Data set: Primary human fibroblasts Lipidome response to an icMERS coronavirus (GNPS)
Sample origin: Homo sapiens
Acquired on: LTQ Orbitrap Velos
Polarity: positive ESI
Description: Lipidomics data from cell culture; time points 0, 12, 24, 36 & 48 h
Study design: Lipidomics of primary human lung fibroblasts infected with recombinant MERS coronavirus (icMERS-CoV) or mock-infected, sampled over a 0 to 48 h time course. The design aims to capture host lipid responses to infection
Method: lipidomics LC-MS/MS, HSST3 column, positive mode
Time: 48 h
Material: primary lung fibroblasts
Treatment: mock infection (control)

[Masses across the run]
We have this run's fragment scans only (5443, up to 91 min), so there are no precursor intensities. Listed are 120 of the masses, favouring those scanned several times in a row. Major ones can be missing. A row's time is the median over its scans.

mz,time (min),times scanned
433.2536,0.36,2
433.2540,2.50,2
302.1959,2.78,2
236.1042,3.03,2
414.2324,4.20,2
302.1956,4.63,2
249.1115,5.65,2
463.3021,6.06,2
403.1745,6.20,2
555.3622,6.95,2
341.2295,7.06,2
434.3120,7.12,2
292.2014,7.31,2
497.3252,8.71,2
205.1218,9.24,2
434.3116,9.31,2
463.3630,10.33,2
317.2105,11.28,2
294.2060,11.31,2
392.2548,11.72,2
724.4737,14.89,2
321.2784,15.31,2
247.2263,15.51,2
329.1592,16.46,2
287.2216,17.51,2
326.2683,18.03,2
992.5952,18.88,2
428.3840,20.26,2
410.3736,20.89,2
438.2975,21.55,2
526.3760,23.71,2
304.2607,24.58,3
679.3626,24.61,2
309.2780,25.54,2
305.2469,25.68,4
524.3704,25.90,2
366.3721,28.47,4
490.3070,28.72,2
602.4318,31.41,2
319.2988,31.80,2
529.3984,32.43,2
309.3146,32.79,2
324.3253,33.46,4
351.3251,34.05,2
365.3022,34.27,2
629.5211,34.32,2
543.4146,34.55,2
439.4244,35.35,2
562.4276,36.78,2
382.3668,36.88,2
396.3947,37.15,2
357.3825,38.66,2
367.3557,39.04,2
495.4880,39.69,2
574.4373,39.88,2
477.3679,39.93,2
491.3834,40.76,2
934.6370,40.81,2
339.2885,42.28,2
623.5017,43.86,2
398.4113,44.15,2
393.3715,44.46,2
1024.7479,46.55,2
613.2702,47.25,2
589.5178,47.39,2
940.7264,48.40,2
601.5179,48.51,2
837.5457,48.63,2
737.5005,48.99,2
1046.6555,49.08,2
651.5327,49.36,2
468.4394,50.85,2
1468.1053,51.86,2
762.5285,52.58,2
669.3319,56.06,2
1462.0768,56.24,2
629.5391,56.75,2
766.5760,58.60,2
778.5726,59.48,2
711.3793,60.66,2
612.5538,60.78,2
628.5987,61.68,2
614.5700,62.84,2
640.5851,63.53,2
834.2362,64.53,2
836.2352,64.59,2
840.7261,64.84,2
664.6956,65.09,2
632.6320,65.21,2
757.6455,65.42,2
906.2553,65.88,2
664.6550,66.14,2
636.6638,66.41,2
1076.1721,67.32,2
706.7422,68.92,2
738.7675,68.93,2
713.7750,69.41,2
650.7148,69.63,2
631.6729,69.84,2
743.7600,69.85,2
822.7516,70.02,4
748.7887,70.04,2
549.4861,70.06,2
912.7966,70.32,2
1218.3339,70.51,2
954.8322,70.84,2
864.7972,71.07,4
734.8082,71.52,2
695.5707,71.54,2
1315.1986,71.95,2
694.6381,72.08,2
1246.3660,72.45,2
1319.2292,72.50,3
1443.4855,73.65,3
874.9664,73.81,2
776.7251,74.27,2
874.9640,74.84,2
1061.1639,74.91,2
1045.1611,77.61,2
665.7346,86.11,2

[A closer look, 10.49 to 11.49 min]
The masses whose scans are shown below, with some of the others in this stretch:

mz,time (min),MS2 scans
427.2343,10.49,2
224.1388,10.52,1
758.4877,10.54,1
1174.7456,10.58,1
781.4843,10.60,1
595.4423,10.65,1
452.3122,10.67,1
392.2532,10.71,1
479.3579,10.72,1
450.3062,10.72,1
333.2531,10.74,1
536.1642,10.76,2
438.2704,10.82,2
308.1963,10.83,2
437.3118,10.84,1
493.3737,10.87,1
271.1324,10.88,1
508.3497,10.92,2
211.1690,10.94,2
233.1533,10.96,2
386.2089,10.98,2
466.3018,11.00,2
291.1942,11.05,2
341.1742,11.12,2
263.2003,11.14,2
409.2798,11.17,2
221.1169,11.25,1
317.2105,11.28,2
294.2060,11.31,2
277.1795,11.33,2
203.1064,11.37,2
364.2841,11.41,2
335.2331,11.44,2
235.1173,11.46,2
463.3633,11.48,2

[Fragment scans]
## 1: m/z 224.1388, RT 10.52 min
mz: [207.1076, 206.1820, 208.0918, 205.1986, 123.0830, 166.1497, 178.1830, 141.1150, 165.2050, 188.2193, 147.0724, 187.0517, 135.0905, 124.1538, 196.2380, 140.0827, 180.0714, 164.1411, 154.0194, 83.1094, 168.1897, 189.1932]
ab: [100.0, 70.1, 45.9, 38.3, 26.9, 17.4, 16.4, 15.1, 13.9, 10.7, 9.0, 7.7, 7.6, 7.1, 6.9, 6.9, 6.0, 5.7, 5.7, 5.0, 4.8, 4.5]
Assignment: Composition C11H18N3O2+; not identified further. A better scan would help confirm this. Some main peaks are unassigned, so the spectrum may be mixed.

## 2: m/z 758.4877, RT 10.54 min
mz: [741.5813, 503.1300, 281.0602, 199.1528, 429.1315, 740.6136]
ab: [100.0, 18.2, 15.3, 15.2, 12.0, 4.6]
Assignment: Tentative composition C36H72NO15+. A better scan would help confirm this. Some main peaks are unassigned, so the spectrum may be mixed.

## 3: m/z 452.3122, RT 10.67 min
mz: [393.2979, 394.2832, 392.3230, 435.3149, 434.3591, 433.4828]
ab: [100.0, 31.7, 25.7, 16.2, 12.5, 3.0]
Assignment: Formula candidates: C22H47NO6P+, score 0.21.

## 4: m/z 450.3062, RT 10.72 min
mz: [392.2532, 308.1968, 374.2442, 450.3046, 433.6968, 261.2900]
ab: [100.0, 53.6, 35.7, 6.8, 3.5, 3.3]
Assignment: Not annotated.

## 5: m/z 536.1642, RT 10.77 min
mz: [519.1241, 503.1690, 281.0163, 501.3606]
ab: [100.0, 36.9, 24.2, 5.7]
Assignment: Reads as siloxane background ion. A better scan would help confirm this. (p = 0.93)

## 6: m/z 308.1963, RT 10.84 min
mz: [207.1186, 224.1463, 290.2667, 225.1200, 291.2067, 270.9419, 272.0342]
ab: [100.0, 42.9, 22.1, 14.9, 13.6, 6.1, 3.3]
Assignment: Tentative composition C16H26N3O3+. A better scan would help confirm this. Some main peaks are unassigned, so the spectrum may be mixed.

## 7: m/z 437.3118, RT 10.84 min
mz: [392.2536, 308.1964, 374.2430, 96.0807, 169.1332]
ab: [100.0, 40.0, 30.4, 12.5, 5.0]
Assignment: Tentative composition C23H41N4O4+. (p = 0.54).
Peaks:
- 96.0807: C6H10N+
- 169.1332: C9H17N2O+
- 308.1964: C16H26N3O3+ (loss of C7H15NO)
- 374.2430: C21H32N3O3+
- 392.2536: C21H34N3O4+ (loss of C2H7N)

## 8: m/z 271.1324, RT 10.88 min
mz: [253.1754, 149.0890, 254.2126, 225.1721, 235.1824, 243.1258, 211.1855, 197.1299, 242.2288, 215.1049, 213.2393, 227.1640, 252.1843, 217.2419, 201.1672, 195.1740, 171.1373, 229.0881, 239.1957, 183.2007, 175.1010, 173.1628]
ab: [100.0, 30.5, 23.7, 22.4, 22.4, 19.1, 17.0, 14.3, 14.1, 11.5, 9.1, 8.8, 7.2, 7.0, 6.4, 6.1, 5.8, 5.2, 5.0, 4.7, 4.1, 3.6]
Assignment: Tentative composition C17H19O3+. A better scan would help confirm this. Some main peaks are unassigned, so the spectrum may be mixed.

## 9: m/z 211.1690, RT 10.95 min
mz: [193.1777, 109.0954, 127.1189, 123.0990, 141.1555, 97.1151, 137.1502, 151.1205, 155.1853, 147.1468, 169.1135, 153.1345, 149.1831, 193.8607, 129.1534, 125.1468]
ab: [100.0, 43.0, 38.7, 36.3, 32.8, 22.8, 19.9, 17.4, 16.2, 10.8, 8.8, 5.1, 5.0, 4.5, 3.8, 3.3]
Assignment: Composition C13H23O2+; not identified further. A better scan would help confirm this. Some main peaks are unassigned, so the spectrum may be mixed.

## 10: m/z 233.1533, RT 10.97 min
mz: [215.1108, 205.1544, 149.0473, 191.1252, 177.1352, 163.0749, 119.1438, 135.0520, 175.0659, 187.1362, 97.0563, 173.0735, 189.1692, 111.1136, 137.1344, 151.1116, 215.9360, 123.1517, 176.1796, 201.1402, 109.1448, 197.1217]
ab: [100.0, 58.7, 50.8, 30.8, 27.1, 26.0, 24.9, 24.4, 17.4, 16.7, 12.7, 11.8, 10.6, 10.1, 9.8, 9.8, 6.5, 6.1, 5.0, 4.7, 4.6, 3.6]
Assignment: Composition C15H21O2+; not identified further. A better scan would help confirm this. Some main peaks are unassigned, so the spectrum may be mixed.

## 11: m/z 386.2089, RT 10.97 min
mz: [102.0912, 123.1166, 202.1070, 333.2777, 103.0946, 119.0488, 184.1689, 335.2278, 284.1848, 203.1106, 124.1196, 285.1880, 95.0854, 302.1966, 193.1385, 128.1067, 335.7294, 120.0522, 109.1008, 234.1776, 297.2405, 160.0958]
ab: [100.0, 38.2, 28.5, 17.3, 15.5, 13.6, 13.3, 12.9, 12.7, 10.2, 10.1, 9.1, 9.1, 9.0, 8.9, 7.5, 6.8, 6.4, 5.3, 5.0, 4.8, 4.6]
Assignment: Small ions: 123.1166 C9H15+, 109.1008 C8H13+, 95.0854 C7H11+.

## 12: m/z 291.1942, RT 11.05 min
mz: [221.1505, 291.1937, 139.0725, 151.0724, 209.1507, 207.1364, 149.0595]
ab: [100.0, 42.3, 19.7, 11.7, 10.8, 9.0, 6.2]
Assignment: Tentative composition C18H27O3+. Another ion of the same compound would help confirm this. Some main peaks are unassigned, so the spectrum may be mixed.

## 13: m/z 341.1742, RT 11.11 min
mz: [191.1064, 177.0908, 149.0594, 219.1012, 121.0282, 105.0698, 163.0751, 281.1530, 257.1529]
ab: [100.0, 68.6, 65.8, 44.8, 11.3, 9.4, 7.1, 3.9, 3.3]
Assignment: Composition C21H25O4+; not identified further. (p = 1.00).
Peaks:
- 105.0698: C8H9+
- 121.0282: C7H5O2+
- 149.0594: C9H9O2+ (loss of C12H16O2)
- 163.0751: C10H11O2+ (loss of C11H14O2)
- 177.0908: C11H13O2+ (loss of C10H12O2)
- 191.1064: C12H15O2+ (loss of C9H10O2)
- 219.1012: C13H15O3+ (loss of C8H10O)

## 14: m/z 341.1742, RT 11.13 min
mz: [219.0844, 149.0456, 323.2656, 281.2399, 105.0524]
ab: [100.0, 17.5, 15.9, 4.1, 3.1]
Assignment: Composition C21H25O4+; not identified further. A better scan would help confirm this. Some main peaks are unassigned, so the spectrum may be mixed.

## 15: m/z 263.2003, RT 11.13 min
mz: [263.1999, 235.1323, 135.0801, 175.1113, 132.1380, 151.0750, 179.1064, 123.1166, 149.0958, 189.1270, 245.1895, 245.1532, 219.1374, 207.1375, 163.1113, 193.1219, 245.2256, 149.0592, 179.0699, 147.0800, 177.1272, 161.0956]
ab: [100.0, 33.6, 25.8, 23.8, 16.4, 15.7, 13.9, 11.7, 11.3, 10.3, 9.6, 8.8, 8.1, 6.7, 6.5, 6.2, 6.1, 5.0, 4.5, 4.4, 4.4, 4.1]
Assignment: Tentative composition C17H27O2+. (p = 0.89).
Peaks:
- 123.1166: C9H15+ (loss of C8H12O2)
- 135.0801: C9H11O+ (loss of C8H16O)
- 147.0800: C10H11O+ (loss of C7H16O)
- 149.0592: C9H9O2+ (loss of C8H18)
- 149.0958: C10H13O+ (loss of C7H14O)
- 151.0750: C9H11O2+ (loss of C8H16)
- 161.0956: C11H13O+ (loss of C6H14O)
- 163.1113: C11H15O+ (loss of C6H12O)
- 175.1113: C12H15O+ (loss of C5H12O)
- 177.1272: C12H17O+ (loss of C5H10O)
- 179.1064: C11H15O2+ (loss of C6H12)
- 189.1270: C13H17O+ (loss of C4H10O)
- 193.1219: C12H17O2+ (loss of C5H10)
- 207.1375: C13H19O2+ (loss of C4H8)
- 219.1374: C14H19O2+ (loss of C3H8)
- 245.1895: C17H25O+ (loss of H2O)
- 263.1999: C17H27O2+ (precursor)

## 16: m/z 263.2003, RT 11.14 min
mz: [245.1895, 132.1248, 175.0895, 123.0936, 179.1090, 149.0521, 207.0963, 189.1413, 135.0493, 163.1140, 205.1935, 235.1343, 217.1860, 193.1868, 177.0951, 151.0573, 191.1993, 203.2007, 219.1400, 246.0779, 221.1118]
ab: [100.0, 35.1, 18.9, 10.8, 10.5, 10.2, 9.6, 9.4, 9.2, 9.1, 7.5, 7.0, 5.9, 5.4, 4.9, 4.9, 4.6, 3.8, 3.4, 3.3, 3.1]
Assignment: Tentative composition C17H27O2+. (p = 0.90).
Peaks:
- 205.1935: C15H25+ (loss of C2H2O2)
- 245.1895: C17H25O+ (loss of H2O)

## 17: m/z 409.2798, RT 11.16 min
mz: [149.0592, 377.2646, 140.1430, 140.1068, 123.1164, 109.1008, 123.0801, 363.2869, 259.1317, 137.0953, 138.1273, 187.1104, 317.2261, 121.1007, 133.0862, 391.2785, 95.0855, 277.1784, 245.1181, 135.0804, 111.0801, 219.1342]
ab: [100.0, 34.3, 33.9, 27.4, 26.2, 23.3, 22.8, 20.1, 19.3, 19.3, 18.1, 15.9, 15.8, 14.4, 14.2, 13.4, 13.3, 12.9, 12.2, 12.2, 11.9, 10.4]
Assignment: Small ions: 140.1430 C9H18N+, 138.1273 C9H16N+, 133.0862 C6H13O3+, 123.1164 C9H15+, 121.1007 C9H13+, 109.1008 C8H13+, 95.0855 C7H11+.

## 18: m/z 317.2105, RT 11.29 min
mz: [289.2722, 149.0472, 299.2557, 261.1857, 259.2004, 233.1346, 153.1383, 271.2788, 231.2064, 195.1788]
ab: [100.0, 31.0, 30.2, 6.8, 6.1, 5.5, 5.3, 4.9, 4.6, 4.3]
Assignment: Composition C20H29O3+; not identified further. A better scan would help confirm this. Some main peaks are unassigned, so the spectrum may be mixed.

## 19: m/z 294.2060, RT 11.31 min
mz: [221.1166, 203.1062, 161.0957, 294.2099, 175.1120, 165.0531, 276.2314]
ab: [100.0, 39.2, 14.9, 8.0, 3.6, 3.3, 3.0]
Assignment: Composition C17H28NO3+; not identified further. (p = 1.00).
Peaks:
- 161.0957: C11H13O+ (loss of C6H15NO2)
- 221.1166: C13H17O3+ (loss of C4H11N)

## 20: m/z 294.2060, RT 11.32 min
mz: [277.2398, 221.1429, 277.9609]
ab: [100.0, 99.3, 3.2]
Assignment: Composition C17H28NO3+; not identified further. A better scan would help confirm this. Some main peaks are unassigned, so the spectrum may be mixed.

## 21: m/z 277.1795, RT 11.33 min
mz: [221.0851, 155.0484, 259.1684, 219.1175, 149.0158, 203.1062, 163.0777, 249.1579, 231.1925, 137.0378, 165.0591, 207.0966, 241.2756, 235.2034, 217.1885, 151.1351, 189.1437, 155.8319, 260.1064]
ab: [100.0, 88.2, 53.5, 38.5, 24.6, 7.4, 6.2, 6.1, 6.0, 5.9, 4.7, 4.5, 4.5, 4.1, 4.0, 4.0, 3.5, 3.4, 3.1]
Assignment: Composition C17H25O3+; not identified further. A better scan would help confirm this. Some main peaks are unassigned, so the spectrum may be mixed.

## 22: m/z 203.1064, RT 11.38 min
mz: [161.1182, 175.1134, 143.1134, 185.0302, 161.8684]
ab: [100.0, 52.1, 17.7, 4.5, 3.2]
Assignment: Composition C13H15O2+; not identified further. A better scan would help confirm this. Some main peaks are unassigned, so the spectrum may be mixed.

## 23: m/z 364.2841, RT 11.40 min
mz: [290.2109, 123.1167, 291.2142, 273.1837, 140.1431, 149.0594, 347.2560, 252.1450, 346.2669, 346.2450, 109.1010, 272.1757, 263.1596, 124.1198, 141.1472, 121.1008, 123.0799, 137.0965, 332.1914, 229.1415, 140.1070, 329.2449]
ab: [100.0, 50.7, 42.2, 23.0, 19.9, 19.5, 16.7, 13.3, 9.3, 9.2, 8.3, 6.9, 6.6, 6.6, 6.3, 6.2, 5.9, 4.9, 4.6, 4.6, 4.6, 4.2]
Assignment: Tentative composition C22H38NO3+. A better scan would help confirm this. (p = 0.76).
Peaks:
- 109.1010: C8H13+
- 121.1008: C9H13+
- 123.0799: C8H11O+
- 123.1167: C9H15+
- 137.0965: C9H13O+
- 140.1070: C8H14NO+
- 140.1431: C9H18N+
- 149.0594: C9H9O2+
- 290.2109: C18H28NO2+ (loss of C4H10O)
- 329.2449: C22H33O2+ (loss of H2O + NH3)
- 347.2560: C22H35O3+ (loss of NH3)

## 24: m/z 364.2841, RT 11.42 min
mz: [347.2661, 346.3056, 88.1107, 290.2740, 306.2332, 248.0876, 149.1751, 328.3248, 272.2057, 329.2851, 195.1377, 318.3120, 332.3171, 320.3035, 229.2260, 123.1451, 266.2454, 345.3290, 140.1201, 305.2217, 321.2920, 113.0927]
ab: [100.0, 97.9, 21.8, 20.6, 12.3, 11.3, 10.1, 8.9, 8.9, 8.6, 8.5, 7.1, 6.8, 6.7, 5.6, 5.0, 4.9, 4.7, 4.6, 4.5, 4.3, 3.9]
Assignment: Tentative composition C22H38NO3+. Some main peaks are unassigned, so the spectrum may be mixed.

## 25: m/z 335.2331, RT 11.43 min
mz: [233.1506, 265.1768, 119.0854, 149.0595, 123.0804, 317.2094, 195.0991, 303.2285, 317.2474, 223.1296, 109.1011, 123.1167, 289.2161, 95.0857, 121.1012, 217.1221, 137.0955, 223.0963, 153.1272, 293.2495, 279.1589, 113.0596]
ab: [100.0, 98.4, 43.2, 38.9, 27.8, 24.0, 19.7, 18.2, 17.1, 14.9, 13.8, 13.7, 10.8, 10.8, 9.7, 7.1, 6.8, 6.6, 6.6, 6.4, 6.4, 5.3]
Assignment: Small ions: 123.1167 C9H15+, 121.1012 C9H13+, 119.0854 C9H11+, 109.1011 C8H13+, 95.0857 C7H11+.

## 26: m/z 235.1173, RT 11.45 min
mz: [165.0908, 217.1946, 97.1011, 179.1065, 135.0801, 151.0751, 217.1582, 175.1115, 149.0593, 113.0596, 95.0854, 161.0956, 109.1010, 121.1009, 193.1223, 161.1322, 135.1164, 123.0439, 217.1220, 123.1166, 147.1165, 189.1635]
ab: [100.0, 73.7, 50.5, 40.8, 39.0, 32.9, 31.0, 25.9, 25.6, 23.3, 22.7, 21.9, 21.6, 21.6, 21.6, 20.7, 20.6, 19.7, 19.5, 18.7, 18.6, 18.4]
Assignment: Small ions: 97.1011 C7H13+, 95.0854 C7H11+.

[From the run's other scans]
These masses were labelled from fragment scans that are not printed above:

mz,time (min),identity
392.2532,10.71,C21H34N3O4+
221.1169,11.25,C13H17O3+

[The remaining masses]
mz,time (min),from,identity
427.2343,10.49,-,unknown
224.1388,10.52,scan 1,probably C11H18N3O2+ (the spectrum may be mixed)
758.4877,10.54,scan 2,tentatively C36H72NO15+ (the spectrum may be mixed)
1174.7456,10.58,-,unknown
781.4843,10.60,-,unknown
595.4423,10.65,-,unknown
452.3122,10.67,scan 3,unknown
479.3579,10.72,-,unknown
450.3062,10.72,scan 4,unknown
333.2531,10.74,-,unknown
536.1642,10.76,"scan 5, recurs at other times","probably a siloxane background ion (perhaps background, or a peak's tail)"
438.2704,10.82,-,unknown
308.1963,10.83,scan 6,tentatively C16H26N3O3+ (the spectrum may be mixed)
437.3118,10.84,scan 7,tentatively C23H41N4O4+
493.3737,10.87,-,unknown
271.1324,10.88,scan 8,tentatively C17H19O3+ (the spectrum may be mixed)
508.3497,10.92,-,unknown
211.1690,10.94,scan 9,probably C13H23O2+ (the spectrum may be mixed)
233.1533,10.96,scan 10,probably C15H21O2+ (the spectrum may be mixed)
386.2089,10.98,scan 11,unknown
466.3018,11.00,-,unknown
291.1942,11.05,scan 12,tentatively C18H27O3+ (the spectrum may be mixed)
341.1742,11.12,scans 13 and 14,C21H25O4+
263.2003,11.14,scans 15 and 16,tentatively C17H27O2+
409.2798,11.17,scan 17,unknown
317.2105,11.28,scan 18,probably C20H29O3+ (the spectrum may be mixed)
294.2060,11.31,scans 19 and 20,C17H28NO3+
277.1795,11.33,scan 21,probably C17H25O3+ (the spectrum may be mixed)
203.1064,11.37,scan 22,probably C13H15O2+ (the spectrum may be mixed)
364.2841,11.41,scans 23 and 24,tentatively C22H38NO3+
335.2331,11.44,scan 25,unknown
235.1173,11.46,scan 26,unknown
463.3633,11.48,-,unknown